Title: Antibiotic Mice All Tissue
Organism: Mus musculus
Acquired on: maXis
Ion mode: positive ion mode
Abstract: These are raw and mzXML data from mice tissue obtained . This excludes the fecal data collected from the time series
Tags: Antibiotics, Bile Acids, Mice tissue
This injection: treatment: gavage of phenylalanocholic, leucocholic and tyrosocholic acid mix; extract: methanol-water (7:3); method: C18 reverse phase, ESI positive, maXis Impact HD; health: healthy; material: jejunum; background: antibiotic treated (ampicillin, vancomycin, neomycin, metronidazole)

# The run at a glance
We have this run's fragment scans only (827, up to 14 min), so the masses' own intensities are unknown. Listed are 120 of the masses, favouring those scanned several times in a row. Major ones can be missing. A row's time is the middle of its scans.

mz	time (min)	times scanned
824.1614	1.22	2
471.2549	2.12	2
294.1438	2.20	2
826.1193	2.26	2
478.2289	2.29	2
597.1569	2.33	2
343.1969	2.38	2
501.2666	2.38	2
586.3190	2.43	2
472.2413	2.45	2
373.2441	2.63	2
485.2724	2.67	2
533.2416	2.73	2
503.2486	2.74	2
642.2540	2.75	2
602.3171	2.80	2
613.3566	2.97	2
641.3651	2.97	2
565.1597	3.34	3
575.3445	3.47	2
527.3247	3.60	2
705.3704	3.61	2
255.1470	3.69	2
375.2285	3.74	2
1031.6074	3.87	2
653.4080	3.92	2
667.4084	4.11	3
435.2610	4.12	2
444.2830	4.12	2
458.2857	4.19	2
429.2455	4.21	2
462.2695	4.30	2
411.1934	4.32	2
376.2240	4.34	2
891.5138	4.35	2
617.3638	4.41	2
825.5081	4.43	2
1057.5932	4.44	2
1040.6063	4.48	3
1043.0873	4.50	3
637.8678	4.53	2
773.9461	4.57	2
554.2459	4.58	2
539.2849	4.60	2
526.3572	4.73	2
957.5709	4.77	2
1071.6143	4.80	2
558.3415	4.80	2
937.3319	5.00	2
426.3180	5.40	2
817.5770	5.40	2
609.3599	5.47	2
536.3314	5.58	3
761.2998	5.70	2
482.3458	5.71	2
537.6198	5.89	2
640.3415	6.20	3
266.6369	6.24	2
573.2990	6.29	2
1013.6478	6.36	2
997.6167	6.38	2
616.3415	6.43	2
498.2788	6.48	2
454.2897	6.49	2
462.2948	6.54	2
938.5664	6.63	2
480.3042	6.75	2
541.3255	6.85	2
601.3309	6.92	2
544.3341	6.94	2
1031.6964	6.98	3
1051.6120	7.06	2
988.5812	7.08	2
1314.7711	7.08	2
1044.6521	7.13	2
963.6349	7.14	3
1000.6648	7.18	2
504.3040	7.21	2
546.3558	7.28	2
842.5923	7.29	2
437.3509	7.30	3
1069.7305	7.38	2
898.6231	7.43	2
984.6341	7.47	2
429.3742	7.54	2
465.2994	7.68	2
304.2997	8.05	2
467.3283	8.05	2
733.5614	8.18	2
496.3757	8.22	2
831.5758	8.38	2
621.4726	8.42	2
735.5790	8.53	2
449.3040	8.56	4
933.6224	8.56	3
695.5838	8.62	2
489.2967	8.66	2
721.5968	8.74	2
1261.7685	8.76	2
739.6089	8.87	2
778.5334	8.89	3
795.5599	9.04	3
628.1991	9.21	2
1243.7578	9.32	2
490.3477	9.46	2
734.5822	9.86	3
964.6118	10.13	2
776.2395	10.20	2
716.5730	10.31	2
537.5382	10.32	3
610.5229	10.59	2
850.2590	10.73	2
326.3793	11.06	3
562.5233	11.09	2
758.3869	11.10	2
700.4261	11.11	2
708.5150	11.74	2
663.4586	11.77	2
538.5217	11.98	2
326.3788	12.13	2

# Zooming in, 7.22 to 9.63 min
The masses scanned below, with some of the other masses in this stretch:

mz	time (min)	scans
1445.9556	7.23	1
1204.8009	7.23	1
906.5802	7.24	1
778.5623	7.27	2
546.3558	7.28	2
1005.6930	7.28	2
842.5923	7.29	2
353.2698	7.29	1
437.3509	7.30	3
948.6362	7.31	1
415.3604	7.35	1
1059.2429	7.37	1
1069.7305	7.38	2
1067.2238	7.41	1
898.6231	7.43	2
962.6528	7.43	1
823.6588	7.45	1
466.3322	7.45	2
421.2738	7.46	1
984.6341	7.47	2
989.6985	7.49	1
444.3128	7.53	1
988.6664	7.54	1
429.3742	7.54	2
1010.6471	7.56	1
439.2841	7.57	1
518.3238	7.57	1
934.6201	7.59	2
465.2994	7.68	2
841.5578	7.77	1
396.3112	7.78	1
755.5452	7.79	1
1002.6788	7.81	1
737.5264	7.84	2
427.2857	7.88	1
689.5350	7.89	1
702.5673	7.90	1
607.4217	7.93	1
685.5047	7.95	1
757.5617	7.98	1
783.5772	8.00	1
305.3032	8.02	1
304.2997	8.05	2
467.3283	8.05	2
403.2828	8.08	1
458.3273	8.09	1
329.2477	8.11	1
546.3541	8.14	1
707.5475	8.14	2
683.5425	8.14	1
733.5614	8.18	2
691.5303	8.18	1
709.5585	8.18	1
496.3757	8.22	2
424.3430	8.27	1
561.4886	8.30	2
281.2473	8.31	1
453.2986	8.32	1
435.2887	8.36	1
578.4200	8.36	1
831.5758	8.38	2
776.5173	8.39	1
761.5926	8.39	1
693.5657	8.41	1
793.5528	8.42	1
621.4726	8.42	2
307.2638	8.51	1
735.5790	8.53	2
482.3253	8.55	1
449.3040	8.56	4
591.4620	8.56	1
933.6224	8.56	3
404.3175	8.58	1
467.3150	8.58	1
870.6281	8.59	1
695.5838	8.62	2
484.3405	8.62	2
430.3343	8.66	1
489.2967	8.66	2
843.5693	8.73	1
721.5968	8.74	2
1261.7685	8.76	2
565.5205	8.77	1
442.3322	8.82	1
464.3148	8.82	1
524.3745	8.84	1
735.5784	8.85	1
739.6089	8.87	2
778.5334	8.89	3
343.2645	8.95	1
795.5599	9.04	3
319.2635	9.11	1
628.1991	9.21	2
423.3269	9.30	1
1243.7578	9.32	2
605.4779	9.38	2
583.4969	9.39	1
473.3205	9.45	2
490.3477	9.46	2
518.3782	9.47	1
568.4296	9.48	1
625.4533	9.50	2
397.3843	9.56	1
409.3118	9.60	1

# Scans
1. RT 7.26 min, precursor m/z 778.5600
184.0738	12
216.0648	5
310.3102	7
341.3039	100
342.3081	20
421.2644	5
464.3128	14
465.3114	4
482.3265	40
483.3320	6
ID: Ion C41H81NO10P+, likely [M+H]+ of C41H80NO10P; structure open. Confidence 0.82.
Peaks: m/z 310.3102 C20H40NO+ | m/z 341.3039 C21H41O3+ | m/z 464.3128 C23H47NO6P+

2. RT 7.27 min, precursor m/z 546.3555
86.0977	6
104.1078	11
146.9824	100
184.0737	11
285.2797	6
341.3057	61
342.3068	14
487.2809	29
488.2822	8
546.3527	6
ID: Probably LPC 18:0, C26H54NO7P, as [M+Na]+. Confidence 0.77.
Peaks: m/z 86.0977 C5H12N+ | m/z 104.1078 C5H14NO+ | m/z 285.2797 C18H37O2+ | m/z 341.3057 C21H41O3+ | m/z 487.2809 C23H45NaO7P+ (C3H9N lost) | m/z 546.3527 C26H54NNaO7P+ precursor

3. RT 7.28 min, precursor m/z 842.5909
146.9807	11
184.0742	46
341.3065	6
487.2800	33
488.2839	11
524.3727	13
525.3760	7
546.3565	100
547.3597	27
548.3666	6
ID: Ion formula probably C46H85NO10P+. This scan alone may not settle the call. Confidence 0.76.
Peaks: m/z 341.3065 C21H41O3+ | m/z 487.2800 C25H44O7P+ | m/z 524.3727 C26H55NO7P+ | m/z 546.3565 C28H53NO7P+ | m/z 548.3666 C28H55NO7P+

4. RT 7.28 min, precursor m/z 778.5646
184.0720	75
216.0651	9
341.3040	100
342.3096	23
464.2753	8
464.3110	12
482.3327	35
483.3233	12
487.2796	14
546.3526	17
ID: Ion C41H81NO10P+, likely [M+H]+ of C41H80NO10P; structure open. Confidence 0.78. Class: Glycerophospholipids.
Peaks: m/z 184.0720 C5H15NO4P+ | m/z 341.3040 C21H41O3+ | m/z 464.2753 C22H43NO7P+ | m/z 464.3110 C23H47NO6P+ | m/z 546.3526 C28H53NO7P+

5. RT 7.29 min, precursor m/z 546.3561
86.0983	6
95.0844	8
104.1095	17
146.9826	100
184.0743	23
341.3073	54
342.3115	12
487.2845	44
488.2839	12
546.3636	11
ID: Probably LPC 18:0, C26H54NO7P, as [M+Na]+. Confidence 0.77.
Peaks: m/z 341.3073 C21H41O3+ | m/z 487.2845 C23H45NaO7P+ (C3H9N lost)

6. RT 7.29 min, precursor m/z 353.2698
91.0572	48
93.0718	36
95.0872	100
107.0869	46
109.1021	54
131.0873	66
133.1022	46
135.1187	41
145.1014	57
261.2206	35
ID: A weak lead: MG 18:3, C21H36O4, [M+H]+. This scan alone may not settle the call. Confidence 0.55.
Peaks: m/z 95.0872 C7H11+ | m/z 107.0869 C8H11+ | m/z 109.1021 C8H13+ | m/z 131.0873 C10H11+ | m/z 133.1022 C10H13+ | m/z 145.1014 C11H13+ | m/z 261.2206 C18H29O+ (C3H8O3 lost)

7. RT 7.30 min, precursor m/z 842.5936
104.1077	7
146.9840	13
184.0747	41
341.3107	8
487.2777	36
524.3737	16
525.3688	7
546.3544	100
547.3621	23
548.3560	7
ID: Ion formula probably C46H85NO10P+. Confidence 0.59.
Peaks: m/z 104.1077 C5H14NO+ | m/z 146.9840 C4H4O4P+ | m/z 546.3544 C28H53NO7P+

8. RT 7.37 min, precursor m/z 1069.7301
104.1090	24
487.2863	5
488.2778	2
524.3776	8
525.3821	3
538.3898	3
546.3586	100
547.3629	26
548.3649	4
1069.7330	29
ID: Composition C52H108N2NaO14P2+; not identified further. Much of the strong signal is not assigned to this ion.

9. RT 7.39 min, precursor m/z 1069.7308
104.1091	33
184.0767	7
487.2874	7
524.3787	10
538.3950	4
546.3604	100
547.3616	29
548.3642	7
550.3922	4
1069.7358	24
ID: Composition C52H108N2NaO14P2+; not identified further. Much of the strong signal is not assigned to this ion.

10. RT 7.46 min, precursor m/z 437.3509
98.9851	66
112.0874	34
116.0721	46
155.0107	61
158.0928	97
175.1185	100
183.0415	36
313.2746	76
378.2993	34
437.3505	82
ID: Probably FA 18:2 amide of arginine, C24H44N4O3, as [M+H]+. Confidence 0.83.
Peaks: m/z 112.0874 C5H10N3+ | m/z 116.0721 C5H10NO2+ | m/z 158.0928 C6H12N3O2+ | m/z 175.1185 C6H15N4O2+ | m/z 313.2746 C19H37O3+ | m/z 378.2993 C23H40NO3+ (CH5N3 lost) | m/z 437.3505 C24H45N4O3+ precursor

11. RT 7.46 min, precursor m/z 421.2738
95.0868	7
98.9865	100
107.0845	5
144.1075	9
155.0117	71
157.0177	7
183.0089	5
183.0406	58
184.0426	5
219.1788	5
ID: Ion formula probably C21H42O6P+.

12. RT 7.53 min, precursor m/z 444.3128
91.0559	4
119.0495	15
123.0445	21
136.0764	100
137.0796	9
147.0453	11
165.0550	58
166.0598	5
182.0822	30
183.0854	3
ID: A weak lead: FA 18:2 amide of tyrosine, C27H41NO4, [M+H]+. Confidence 0.59.
Peaks: m/z 119.0495 C8H7O+ | m/z 123.0445 C7H7O2+ | m/z 136.0764 C8H10NO+ | m/z 147.0453 C9H7O2+ | m/z 165.0550 C9H9O3+ | m/z 182.0822 C9H12NO3+

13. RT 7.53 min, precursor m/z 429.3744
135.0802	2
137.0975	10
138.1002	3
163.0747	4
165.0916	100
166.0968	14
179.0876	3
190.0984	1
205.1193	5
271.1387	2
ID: Ion C29H49O2+, likely [M+H]+ of C29H48O2; structure open. Confidence 0.84.
Peaks: m/z 137.0975 C9H13O+ | m/z 165.0916 C10H13O2+
Ranked candidates for C29H48O2 [M+H]+: Cc1c(C)c2c(c(C)c1O)CCC(C)(C=CCC(C)CCCC(C)CCCC(C)C)O2 (19%) | Cc1c(C)c2c(c(C)c1O)CCC(C)(CCCC(C)CCCC(C)CCC1CC1C)O2 (5%) | C=C(C)C(CCC(C)CCCC(C)C)CCC1(C)CCc2c(C)c(O)c(C)c(C)c2O1 (4%) | CCCCCCCCCCCCCC=CCC1(C)CCc2c(C)c(O)c(C)c(C)c2O1 (3%) | none of these (69%)

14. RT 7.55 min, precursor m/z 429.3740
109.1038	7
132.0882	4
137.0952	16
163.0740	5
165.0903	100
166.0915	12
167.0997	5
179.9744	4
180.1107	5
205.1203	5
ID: Ion C29H49O2+, likely [M+H]+ of C29H48O2; structure open. Confidence 0.82.
Peaks: m/z 137.0952 C9H13O+ | m/z 163.0740 C10H11O2+ | m/z 165.0903 C10H13O2+ | m/z 205.1203 C13H17O2+
Ranked candidates for C29H48O2 [M+H]+: Cc1c(C)c2c(c(C)c1O)CCC(C)(C=CCC(C)CCCC(C)CCCC(C)C)O2 (19%) | Cc1c(C)c2c(c(C)c1O)CCC(C)(CCCC(C)CCCC(C)CCC1CC1C)O2 (5%) | C=C(C)C(CCC(C)CCCC(C)C)CCC1(C)CCc2c(C)c(O)c(C)c(C)c2O1 (4%) | CCCCCCCCCCCCCC=CCC1(C)CCc2c(C)c(O)c(C)c(C)c2O1 (3%) | none of these (69%)

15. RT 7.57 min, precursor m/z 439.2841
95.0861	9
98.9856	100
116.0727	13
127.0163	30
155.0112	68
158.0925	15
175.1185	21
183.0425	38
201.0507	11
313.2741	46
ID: Tentatively CCCCCCCCCCCCCCCC(=O)OCC(O)COP(=O)(O)OCC or a related isomer (C21H43O7P, [M+H]+). This scan alone may not settle the call. Confidence 0.60.
Peaks: m/z 95.0861 C7H11+ | m/z 98.9856 H4O4P+ | m/z 201.0507 C5H14O6P+ | m/z 313.2741 C19H37O3+

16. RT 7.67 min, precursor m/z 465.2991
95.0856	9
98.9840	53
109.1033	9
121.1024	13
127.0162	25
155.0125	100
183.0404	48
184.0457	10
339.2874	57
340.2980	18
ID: Ion C23H46O7P+, likely [M+H]+ of C23H45O7P; structure open. Confidence 0.91. Class: Glycerophospholipids.
Peaks: m/z 95.0856 C7H11+ | m/z 98.9840 H4O4P+ | m/z 121.1024 C9H13+ | m/z 183.0404 C5H12O5P+ | m/z 339.2874 C21H39O3+
Ranked candidates for C23H45O7P [M+H]+: CCCCCCCCC=CCCCCCCCC(=O)OCC(O)COP(=O)(O)OCC (51%) | CCCCCCCCC=CCCCCCCCC(=O)OCC(O)COP(=O)(OC)OC (10%) | none of these (39%)

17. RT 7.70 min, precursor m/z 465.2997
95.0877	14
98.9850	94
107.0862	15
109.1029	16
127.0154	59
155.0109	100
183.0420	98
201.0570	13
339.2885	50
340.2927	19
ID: Ion C23H46O7P+, likely [M+H]+ of C23H45O7P; structure open. Confidence 0.88. Class: Glycerophospholipids. This scan alone may not settle the call.
Peaks: m/z 98.9850 H4O4P+ | m/z 107.0862 C8H11+ | m/z 109.1029 C8H13+ | m/z 127.0154 C2H8O4P+ | m/z 339.2885 C21H39O3+
Ranked candidates for C23H45O7P [M+H]+: CCCCCCCCC=CCCCCCCCC(=O)OCC(O)COP(=O)(O)OCC (42%) | CCCCCCCCC=CCCCCCCCC(=O)OCC(O)COP(=O)(OC)OC (8%) | none of these (50%)

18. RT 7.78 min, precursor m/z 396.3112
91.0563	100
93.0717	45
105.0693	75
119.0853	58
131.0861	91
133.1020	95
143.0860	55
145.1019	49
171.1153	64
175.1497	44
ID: Composition C23H42NO4+; not identified further. Confidence 0.99.
Peaks: m/z 93.0717 C7H9+ | m/z 105.0693 C8H9+ | m/z 119.0853 C9H11+ | m/z 131.0861 C10H11+ | m/z 133.1020 C10H13+ | m/z 143.0860 C11H11+ | m/z 145.1019 C11H13+ | m/z 171.1153 C13H15+ | m/z 175.1497 C13H19+

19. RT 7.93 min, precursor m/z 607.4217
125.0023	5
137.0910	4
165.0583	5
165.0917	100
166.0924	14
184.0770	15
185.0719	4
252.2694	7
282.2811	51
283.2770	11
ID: Ion formula probably C35H59O8+. This scan alone may not settle the call. Confidence 0.89.
Peaks: m/z 165.0917 C10H13O2+

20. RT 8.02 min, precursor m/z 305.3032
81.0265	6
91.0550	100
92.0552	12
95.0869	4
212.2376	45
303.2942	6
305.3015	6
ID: Likely Benzododecinium, CCCCCCCCCCCC[N+](C)(C)Cc1ccccc1 or a close isomer (C21H38N, [M]+). Confidence 0.82. Class: Benzene and substituted derivatives. What was isolated is the M+1 isotope of that ion.

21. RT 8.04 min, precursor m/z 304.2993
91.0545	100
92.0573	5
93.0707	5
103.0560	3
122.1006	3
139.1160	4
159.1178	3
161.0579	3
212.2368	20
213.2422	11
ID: Likely Benzododecinium, CCCCCCCCCCCC[N+](C)(C)Cc1ccccc1 or a close isomer (C21H38N, [M]+). Confidence 0.78.
Peaks: m/z 91.0545 C7H7+ | m/z 93.0707 C7H9+ | m/z 212.2368 C14H30N+ (C7H8 lost)

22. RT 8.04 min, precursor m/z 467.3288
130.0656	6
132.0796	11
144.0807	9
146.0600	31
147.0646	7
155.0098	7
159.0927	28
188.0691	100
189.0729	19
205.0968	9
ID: A weak lead: FA 18:2 amide of tryptophan, C29H42N2O3, [M+H]+. Confidence 0.68.
Peaks: m/z 130.0656 C9H8N+ | m/z 132.0796 C9H10N+ | m/z 144.0807 C10H10N+ | m/z 146.0600 C9H8NO+ | m/z 159.0927 C10H11N2+ | m/z 188.0691 C11H10NO2+ | m/z 205.0968 C11H13N2O2+

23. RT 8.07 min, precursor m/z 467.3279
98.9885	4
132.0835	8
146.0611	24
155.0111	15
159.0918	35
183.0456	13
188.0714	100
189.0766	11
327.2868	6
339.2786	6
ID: A weak lead: FA 18:2 amide of tryptophan, C29H42N2O3, [M+H]+. Confidence 0.67.
Peaks: m/z 146.0611 C9H8NO+ | m/z 159.0918 C10H11N2+ | m/z 183.0456 C12H7O2+ | m/z 188.0714 C11H10NO2+ | m/z 339.2786 C23H35N2+

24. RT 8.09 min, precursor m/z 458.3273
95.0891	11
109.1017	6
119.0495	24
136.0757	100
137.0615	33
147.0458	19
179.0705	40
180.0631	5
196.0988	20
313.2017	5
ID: Ion formula probably C28H44NO4+. This scan alone may not settle the call. Confidence 0.68.
Peaks: m/z 109.1017 C8H13+ | m/z 119.0495 C8H7O+ | m/z 136.0757 C8H10NO+ | m/z 137.0615 C8H9O2+ | m/z 147.0458 C9H7O2+ | m/z 179.0705 C10H11O3+ | m/z 196.0988 C10H14NO3+

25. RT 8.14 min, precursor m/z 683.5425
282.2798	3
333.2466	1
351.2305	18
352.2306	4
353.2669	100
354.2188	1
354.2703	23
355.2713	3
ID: Ion formula probably C38H76NaO8+. This scan alone may not settle the call. Confidence 0.86.

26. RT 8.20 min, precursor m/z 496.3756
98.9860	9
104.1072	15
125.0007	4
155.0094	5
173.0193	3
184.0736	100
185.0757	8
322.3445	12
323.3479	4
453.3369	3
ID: Ion C25H55NO6P+, likely [M+H]+ of C25H54NO6P; structure open. Confidence 0.94. Class: Glycerophospholipids.
Peaks: m/z 104.1072 C5H14NO+ | m/z 155.0094 C3H8O5P+ | m/z 322.3445 C22H44N+

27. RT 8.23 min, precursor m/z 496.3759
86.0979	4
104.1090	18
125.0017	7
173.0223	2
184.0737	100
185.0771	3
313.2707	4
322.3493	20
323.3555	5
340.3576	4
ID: Ion formula probably C25H55NO6P+. Confidence 0.65.
Peaks: m/z 86.0979 C5H12N+ | m/z 322.3493 C22H44N+ | m/z 340.3576 C22H46NO+
Ranked candidates for C25H54NO6P [M+H]+: 1-O-hexadecyl-2-C-methyl-3-phosphatidylcholine, CCCCCCCCCCCCCCCCOCC(C)(O)COP(=O)([O-])OCC[N+](C)(C)C (9%) | none of these (91%)

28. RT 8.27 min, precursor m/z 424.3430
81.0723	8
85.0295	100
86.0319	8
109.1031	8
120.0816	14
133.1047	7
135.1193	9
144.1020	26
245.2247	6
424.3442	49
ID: Probably CAR 18:2, C25H46NO4, as [M]+. Confidence 0.90.
Peaks: m/z 85.0295 C4H5O2+ | m/z 120.0816 C8H10N+ | m/z 144.1020 C7H14NO2+ | m/z 245.2247 C18H29+ | m/z 424.3442 C25H46NO4+ precursor

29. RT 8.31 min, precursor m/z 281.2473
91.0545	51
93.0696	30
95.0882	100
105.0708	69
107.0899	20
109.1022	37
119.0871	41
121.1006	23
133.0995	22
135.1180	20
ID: Composition C18H33O2+; not identified further. Confidence 1.00. Class: Fatty Acyls.
Peaks: m/z 91.0545 C7H7+ | m/z 93.0696 C7H9+ | m/z 105.0708 C8H9+ | m/z 109.1022 C8H13+ | m/z 119.0871 C9H11+ | m/z 121.1006 C9H13+ | m/z 133.0995 C10H13+ | m/z 135.1180 C10H15+

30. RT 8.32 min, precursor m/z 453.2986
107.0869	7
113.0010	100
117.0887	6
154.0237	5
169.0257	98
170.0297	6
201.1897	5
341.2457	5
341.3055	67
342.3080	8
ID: Tentatively CCCCCCCCCCCCCCCCCC(=O)OCC(O)COP(=O)(O)OC or a related isomer (C22H45O7P, [M+H]+). Confidence 0.64. Class: Glycerophospholipids.
Peaks: m/z 107.0869 C8H11+ | m/z 113.0010 CH6O4P+ | m/z 169.0257 C4H10O5P+ | m/z 341.2457 C16H38O5P+ | m/z 341.3055 C21H41O3+

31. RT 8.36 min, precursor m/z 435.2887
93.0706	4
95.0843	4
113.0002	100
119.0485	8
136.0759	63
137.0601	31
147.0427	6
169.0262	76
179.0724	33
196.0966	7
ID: Composition C22H44O6P+; not identified further. Another ion of the same compound would help confirm this. Confidence 0.91.
Peaks: m/z 93.0706 C7H9+ | m/z 113.0002 CH6O4P+ | m/z 119.0485 C8H7O+ | m/z 137.0601 C8H9O2+ | m/z 147.0427 C9H7O2+ | m/z 169.0262 C4H10O5P+

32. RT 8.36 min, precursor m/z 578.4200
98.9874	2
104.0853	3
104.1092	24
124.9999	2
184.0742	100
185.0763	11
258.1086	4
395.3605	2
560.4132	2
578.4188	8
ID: [M+H]+ of LPC 22:1, C30H60NO7P. Confidence 0.92.
Peaks: m/z 258.1086 C8H21NO6P+ | m/z 578.4188 C30H61NO7P+ precursor

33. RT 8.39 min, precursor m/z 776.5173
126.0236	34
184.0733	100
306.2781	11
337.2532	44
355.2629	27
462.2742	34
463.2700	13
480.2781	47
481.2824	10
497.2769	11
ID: A weak lead: PC 36:6;O, C44H76NO9P, [M+H-H2O]+. Confidence 0.59.
Peaks: m/z 184.0733 C5H15NO4P+ | m/z 306.2781 C20H36NO+ | m/z 462.2742 C26H41NO4P+

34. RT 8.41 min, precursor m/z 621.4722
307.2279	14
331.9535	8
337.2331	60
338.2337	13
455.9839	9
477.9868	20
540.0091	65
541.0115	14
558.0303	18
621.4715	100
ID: Ion formula probably C35H66NaO7+. This scan alone may not settle the call.

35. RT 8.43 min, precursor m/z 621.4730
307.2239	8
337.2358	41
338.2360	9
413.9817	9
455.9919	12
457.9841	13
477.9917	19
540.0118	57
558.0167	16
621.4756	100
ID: Ion formula probably C35H66NaO7+. This scan alone may not settle the call.

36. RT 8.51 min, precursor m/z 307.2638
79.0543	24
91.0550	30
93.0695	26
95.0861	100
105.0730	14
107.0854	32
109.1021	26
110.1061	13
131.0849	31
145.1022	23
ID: Ion formula probably C20H35O2+. This scan alone may not settle the call. Confidence 0.83.
Peaks: m/z 79.0543 C6H7+ | m/z 91.0550 C7H7+ | m/z 93.0695 C7H9+ | m/z 95.0861 C7H11+ | m/z 107.0854 C8H11+ | m/z 109.1021 C8H13+ | m/z 131.0849 C10H11+ | m/z 145.1022 C11H13+

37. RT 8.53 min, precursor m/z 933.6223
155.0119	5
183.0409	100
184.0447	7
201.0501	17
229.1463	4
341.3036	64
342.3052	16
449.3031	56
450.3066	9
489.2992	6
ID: Ion formula probably C46H95O14P2+. Another ion of the same compound would help confirm this. Confidence 0.83.
Peaks: m/z 183.0409 C5H12O5P+ | m/z 201.0501 C5H14O6P+ | m/z 341.3036 C21H41O3+

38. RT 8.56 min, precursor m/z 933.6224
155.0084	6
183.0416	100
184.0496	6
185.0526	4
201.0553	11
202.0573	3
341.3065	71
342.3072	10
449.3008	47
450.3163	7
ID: Ion formula probably C46H95O14P2+. Another ion of the same compound would help confirm this. Confidence 0.83.
Peaks: m/z 183.0416 C5H12O5P+ | m/z 201.0553 C12H9O3+ | m/z 341.3065 C21H41O3+

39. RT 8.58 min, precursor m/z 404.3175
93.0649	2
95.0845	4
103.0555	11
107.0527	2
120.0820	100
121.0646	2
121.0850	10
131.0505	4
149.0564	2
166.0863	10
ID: Likely Phe-C16:0, CCCCCCCCCCCCCCCC(=O)NC(Cc1ccccc1)C(=O)O or a close isomer (C25H41NO3, [M+H]+). Confidence 0.82.
Peaks: m/z 95.0845 C7H11+ | m/z 103.0555 C8H7+ | m/z 120.0820 C8H10N+ | m/z 131.0505 C9H7O+ | m/z 166.0863 C9H12NO2+

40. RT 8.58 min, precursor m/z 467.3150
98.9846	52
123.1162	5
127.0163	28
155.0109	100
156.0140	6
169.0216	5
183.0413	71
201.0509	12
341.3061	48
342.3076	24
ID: Ion C23H48O7P+, likely [M+H]+ of C23H47O7P; structure open. Confidence 0.89. Class: Glycerophospholipids.
Peaks: m/z 98.9846 H4O4P+ | m/z 123.1162 C9H15+ | m/z 183.0413 C5H12O5P+ | m/z 201.0509 C5H14O6P+ | m/z 341.3061 C21H41O3+
Ranked candidates for C23H47O7P [M+H]+: CCCCCCCCCCCCCCCCCC(=O)OCC(O)COP(=O)(O)OCC (in silico) (18%) | none of these (82%)

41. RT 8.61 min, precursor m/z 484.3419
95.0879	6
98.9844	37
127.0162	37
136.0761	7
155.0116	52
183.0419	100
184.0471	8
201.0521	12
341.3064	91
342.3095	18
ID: Appears at about the same time as scan 40, and together they fit one molecule, C23H47O7P, as [M+H]+ there and [M+NH4]+ here. The ion is then C23H51NO7P+.
Peaks: m/z 98.9844 H4O4P+ | m/z 201.0521 C5H14O6P+ | m/z 341.3064 C21H41O3+
Ranked candidates for C23H47O7P [M+NH4]+: CCCCCCCCCCCCCCCCCC(=O)OCC(O)COP(=O)(O)OCC (in silico) (20%) | none of these (80%)

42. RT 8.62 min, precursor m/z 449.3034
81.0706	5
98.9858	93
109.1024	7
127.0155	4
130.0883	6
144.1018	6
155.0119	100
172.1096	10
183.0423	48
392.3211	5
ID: Appears at about the same time as scan 40, and the two masses fit one molecule, C23H47O7P, as [M+H]+ there and [M+H-H2O]+ here. That would make the ion C23H46O6P+.
Peaks: m/z 81.0706 C6H9+ | m/z 98.9858 H4O4P+ | m/z 109.1024 C8H13+ | m/z 127.0155 C2H8O4P+

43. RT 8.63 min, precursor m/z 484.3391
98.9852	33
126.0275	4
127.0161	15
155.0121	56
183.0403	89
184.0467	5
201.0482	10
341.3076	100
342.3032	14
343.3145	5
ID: Elutes with scan 40, and the two masses fit one molecule, C23H47O7P, as [M+H]+ there and [M+NH4]+ here. That would make the ion C23H51NO7P+.
Peaks: m/z 98.9852 H4O4P+ | m/z 183.0403 C5H12O5P+ | m/z 341.3076 C21H41O3+ | m/z 342.3032 C20H40NO3+
Ranked candidates for C23H47O7P [M+NH4]+: CCCCCCCCCCCCCCCCCC(=O)OCC(O)COP(=O)(O)OCC (in silico) (20%) | none of these (80%)

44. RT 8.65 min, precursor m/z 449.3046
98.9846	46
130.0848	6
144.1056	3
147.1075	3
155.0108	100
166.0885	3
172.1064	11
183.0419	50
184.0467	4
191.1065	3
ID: Appears at about the same time as scan 40, and the two masses fit one molecule, C23H47O7P, as [M+H]+ there and [M+H-H2O]+ here. So this ion is probably C23H46O6P+.
Peaks: m/z 98.9846 H4O4P+ | m/z 155.0108 C3H8O5P+

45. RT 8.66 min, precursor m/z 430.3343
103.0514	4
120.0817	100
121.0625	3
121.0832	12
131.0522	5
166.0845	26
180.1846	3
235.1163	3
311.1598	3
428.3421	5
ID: Ion C27H44NO3+, likely [M+H]+ of C27H43NO3; structure open. Confidence 0.97.
Peaks: m/z 120.0817 C8H10N+ | m/z 166.0845 C9H12NO2+

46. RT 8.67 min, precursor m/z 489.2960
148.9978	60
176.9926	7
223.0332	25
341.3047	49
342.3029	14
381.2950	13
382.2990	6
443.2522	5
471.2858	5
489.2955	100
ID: Comes out with scan 40, and together they fit one molecule, C23H47O7P, as [M+H]+ there and [M+Na]+ here. So this ion is probably C23H47NaO7P+.
Peaks: m/z 148.9978 C2H7NaO4P+ | m/z 341.3047 C21H41O3+ | m/z 381.2950 C21H42NaO4+ | m/z 443.2522 C21H41NaO6P+ (C2H6O lost) | m/z 471.2858 C23H45NaO6P+ (H2O lost) | m/z 489.2955 C23H47NaO7P+ precursor
Ranked candidates for C23H47O7P [M+Na]+: CCCCCCCCCCCCCCCCCC(=O)OCC(O)COP(=O)(O)OCC (in silico) (15%) | CCCCCCCCCCCCCCCCCC(=O)OCC(O)COP(=O)(OC)OC (in silico) (3%) | none of these (82%)

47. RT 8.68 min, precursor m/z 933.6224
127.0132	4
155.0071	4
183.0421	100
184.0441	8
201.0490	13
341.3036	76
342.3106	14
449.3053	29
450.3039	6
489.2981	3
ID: Ion C46H95O14P2+, likely [2M+H]+ of C23H47O7P; structure open. Confidence 0.84. Class: Glycerophospholipids. Another ion of the same compound would help confirm this.
Peaks: m/z 341.3036 C21H41O3+

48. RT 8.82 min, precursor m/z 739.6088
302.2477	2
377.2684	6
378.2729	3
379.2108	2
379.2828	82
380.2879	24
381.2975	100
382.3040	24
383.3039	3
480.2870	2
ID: Ion formula probably C42H84NaO8+. This scan alone may not settle the call. Confidence 0.77.

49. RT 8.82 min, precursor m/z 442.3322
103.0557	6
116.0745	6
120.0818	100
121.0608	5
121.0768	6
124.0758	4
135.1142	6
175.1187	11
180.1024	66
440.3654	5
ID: Ion C28H44NO3+, likely [M+H]+ of C28H43NO3; structure open. Confidence 0.88.
Peaks: m/z 103.0557 C8H7+ | m/z 120.0818 C8H10N+ | m/z 124.0758 C7H10NO+ | m/z 180.1024 C10H14NO2+
Ranked candidates for C28H43NO3 [M+H]+: CCCCCCCCCCCCCC=CC=CC(=O)NC(Cc1ccccc1)C(=O)OC (in silico) (12%) | none of these (88%)

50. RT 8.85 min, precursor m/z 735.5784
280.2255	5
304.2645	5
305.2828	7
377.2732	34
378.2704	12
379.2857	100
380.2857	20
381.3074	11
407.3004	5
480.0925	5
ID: Ion formula probably C42H80NaO8+. This scan alone may not settle the call. Confidence 0.86.
Peaks: m/z 407.3004 C21H43O7+

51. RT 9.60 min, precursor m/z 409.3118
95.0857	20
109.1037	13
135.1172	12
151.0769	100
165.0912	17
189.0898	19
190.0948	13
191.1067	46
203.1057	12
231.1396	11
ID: Composition C28H41O2+; not identified further. Confidence 0.99.
Peaks: m/z 95.0857 C7H11+ | m/z 135.1172 C10H15+ | m/z 151.0769 C9H11O2+ | m/z 165.0912 C10H13O2+ | m/z 189.0898 C12H13O2+ | m/z 191.1067 C12H15O2+ | m/z 203.1057 C13H15O2+ | m/z 231.1396 C15H19O2+
Ranked candidates for C28H42O3 [M+H-H2O]+: 13'-Hydroxy-gamma-tocotrienol, CC(=CCCC(C)=CCCC(C)=CCCC1(C)CCc2cc(O)c(C)c(C)c2O1)CO (12%) | none of these (88%)

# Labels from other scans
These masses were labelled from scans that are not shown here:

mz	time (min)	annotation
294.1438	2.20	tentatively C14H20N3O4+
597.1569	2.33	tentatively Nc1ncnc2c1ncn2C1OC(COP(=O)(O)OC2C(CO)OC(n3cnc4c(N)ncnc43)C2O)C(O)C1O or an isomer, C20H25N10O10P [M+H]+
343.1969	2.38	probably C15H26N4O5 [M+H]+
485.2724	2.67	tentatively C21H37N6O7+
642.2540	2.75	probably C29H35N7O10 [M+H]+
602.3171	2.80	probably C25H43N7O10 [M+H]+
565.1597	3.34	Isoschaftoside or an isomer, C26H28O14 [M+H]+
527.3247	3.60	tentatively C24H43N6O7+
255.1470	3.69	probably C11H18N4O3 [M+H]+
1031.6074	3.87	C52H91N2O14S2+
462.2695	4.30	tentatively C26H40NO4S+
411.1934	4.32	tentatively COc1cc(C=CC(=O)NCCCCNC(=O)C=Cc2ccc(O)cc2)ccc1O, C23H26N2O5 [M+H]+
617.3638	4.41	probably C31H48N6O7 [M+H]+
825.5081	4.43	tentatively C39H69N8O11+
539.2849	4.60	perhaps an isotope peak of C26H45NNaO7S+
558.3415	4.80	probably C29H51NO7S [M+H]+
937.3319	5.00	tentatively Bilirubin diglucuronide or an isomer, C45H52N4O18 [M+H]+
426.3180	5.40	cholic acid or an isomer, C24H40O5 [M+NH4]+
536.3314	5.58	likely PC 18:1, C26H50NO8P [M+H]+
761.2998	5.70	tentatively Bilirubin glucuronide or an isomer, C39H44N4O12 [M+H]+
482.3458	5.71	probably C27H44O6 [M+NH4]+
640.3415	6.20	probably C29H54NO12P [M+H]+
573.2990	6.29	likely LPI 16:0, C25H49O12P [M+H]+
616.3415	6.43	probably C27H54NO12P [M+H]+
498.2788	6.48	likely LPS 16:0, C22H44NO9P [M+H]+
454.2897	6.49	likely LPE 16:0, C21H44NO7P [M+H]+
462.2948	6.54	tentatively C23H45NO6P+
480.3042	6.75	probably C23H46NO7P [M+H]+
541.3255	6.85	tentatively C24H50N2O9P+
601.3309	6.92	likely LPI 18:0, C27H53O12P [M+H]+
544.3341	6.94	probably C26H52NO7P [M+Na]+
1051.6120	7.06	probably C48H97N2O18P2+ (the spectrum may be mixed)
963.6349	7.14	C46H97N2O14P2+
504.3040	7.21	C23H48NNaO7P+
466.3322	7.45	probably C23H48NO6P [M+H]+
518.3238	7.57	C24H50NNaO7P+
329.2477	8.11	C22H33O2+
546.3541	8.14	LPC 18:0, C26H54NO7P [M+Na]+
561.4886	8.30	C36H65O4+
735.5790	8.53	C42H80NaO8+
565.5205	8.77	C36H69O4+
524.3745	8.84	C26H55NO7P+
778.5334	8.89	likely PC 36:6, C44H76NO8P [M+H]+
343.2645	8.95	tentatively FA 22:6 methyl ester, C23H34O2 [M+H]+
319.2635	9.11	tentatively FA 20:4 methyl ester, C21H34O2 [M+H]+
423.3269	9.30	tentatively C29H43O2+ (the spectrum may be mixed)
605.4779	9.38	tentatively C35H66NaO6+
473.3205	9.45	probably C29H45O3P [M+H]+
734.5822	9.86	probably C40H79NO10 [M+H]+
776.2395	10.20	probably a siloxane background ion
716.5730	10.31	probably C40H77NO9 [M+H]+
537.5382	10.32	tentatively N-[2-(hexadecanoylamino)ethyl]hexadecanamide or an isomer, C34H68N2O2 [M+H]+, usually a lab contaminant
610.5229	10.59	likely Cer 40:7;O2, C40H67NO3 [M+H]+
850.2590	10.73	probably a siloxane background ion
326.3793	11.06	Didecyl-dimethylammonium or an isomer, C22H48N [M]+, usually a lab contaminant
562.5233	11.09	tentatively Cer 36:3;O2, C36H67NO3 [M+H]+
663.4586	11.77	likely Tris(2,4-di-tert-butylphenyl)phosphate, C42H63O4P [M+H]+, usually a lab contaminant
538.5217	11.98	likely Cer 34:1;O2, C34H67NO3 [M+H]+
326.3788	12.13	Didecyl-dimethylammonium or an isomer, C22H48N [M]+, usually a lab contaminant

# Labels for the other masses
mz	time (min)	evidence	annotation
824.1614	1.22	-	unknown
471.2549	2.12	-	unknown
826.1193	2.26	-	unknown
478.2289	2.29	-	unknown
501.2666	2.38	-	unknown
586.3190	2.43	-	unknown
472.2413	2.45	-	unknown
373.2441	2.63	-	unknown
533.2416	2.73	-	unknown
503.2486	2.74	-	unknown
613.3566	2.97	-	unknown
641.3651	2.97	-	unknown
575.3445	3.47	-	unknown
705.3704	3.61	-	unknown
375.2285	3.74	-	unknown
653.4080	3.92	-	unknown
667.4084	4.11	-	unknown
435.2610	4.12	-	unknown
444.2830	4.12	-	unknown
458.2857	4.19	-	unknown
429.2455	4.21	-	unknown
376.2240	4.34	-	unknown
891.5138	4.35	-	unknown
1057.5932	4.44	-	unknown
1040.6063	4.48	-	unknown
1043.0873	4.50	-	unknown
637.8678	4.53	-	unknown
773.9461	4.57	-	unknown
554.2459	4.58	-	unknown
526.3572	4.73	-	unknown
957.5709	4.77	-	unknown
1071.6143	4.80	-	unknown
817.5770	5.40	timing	probably [2M+H]+ of the molecule that gives 426.3180 (cholic acid or an isomer)
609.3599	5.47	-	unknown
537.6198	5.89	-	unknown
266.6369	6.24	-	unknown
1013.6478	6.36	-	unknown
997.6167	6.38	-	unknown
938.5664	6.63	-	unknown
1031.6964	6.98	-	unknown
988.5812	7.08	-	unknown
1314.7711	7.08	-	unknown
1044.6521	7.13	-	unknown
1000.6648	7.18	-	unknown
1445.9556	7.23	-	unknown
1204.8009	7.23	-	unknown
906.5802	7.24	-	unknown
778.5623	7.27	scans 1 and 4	probably C41H80NO10P [M+H]+
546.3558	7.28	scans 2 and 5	likely LPC 18:0, C26H54NO7P [M+Na]+
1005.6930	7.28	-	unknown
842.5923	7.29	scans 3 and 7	tentatively C46H85NO10P+
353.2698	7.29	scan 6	tentatively MG 18:3, C21H36O4 [M+H]+
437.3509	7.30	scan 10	likely FA 18:2 amide of arginine, C24H44N4O3 [M+H]+
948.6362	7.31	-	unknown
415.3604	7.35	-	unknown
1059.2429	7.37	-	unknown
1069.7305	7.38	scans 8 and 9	probably C52H108N2NaO14P2+ (the spectrum may be mixed)
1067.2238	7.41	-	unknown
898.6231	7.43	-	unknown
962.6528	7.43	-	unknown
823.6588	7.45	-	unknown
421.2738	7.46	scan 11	tentatively C21H42O6P+
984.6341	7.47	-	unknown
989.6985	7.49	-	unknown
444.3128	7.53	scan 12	tentatively FA 18:2 amide of tyrosine, C27H41NO4 [M+H]+
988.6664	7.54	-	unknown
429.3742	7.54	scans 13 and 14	probably C29H48O2 [M+H]+
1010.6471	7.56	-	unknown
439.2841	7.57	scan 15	tentatively CCCCCCCCCCCCCCCC(=O)OCC(O)COP(=O)(O)OCC or an isomer, C21H43O7P [M+H]+
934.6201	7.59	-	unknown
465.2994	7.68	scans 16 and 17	probably C23H45O7P [M+H]+
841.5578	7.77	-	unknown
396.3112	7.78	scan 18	C23H42NO4+
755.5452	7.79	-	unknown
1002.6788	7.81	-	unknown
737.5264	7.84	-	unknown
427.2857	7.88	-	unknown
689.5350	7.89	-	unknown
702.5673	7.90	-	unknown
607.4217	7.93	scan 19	tentatively C35H59O8+
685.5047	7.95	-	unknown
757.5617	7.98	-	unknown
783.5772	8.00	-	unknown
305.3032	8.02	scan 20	perhaps an isotope peak of C21H38N+
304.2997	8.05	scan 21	likely Benzododecinium or an isomer, C21H38N [M]+, usually a lab contaminant
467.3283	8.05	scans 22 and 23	tentatively FA 18:2 amide of tryptophan, C29H42N2O3 [M+H]+
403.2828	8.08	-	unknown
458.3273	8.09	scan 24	tentatively C28H44NO4+
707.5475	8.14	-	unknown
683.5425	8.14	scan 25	tentatively C38H76NaO8+
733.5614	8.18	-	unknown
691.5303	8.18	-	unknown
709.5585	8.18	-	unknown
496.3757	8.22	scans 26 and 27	probably C25H54NO6P [M+H]+
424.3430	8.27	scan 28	likely CAR 18:2, C25H46NO4 [M]+
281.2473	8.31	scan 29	C18H33O2+
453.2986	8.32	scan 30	tentatively CCCCCCCCCCCCCCCCCC(=O)OCC(O)COP(=O)(O)OC or an isomer, C22H45O7P [M+H]+
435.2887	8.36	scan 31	probably C22H44O6P+
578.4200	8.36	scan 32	LPC 22:1, C30H60NO7P [M+H]+
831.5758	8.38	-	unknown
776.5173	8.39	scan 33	tentatively PC 36:6;O, C44H76NO9P [M+H-H2O]+
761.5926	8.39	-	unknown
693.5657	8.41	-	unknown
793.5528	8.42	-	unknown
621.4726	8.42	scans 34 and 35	tentatively C35H66NaO7+
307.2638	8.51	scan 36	tentatively C20H35O2+
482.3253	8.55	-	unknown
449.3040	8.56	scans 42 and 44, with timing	probably [M+H-H2O]+ of the molecule that gives 467.3150 (C23H47O7P)
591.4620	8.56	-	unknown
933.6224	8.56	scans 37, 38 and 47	probably C23H47O7P [2M+H]+
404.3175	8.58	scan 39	likely Phe-C16:0 or an isomer, C25H41NO3 [M+H]+
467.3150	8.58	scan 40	probably C23H47O7P [M+H]+
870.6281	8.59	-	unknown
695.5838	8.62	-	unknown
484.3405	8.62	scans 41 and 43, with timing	probably [M+NH4]+ of the molecule that gives 467.3150 (C23H47O7P)
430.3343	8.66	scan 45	probably C27H43NO3 [M+H]+
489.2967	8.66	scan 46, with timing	probably [M+Na]+ of the molecule that gives 467.3150 (C23H47O7P)
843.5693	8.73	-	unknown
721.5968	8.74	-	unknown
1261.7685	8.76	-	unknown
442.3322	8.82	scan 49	probably C28H43NO3 [M+H]+
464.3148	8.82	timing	probably [M+Na]+ of the molecule that gives 442.3322 (C28H43NO3)
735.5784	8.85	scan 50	tentatively C42H80NaO8+
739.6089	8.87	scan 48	tentatively C42H84NaO8+
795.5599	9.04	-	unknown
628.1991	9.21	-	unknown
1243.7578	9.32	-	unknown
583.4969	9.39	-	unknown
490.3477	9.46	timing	probably [M+NH4]+ of the molecule that gives 473.3205 (C29H45O3P)
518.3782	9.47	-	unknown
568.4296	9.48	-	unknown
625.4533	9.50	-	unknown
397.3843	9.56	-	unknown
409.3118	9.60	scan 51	C28H41O2+
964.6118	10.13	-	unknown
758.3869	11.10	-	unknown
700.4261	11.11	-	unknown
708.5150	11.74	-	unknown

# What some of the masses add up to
- At 5.40 min, 2 masses probably come from one molecule, cholic acid or an isomer (C24H40O5): 426.3180 [M+NH4]+ and 817.5770 [2M+H]+.
- At 8.58 min, 4 masses probably come from one molecule, C23H47O7P: 467.3150 [M+H]+, 489.2967 [M+Na]+, 484.3405 [M+NH4]+ and 449.3040 [M+H-H2O]+.
- At 8.82 min, 2 masses probably come from one molecule, C28H43NO3: 442.3322 [M+H]+ and 464.3148 [M+Na]+.
- At 9.45 min, 2 masses probably come from one molecule, C29H45O3P: 473.3205 [M+H]+ and 490.3477 [M+NH4]+.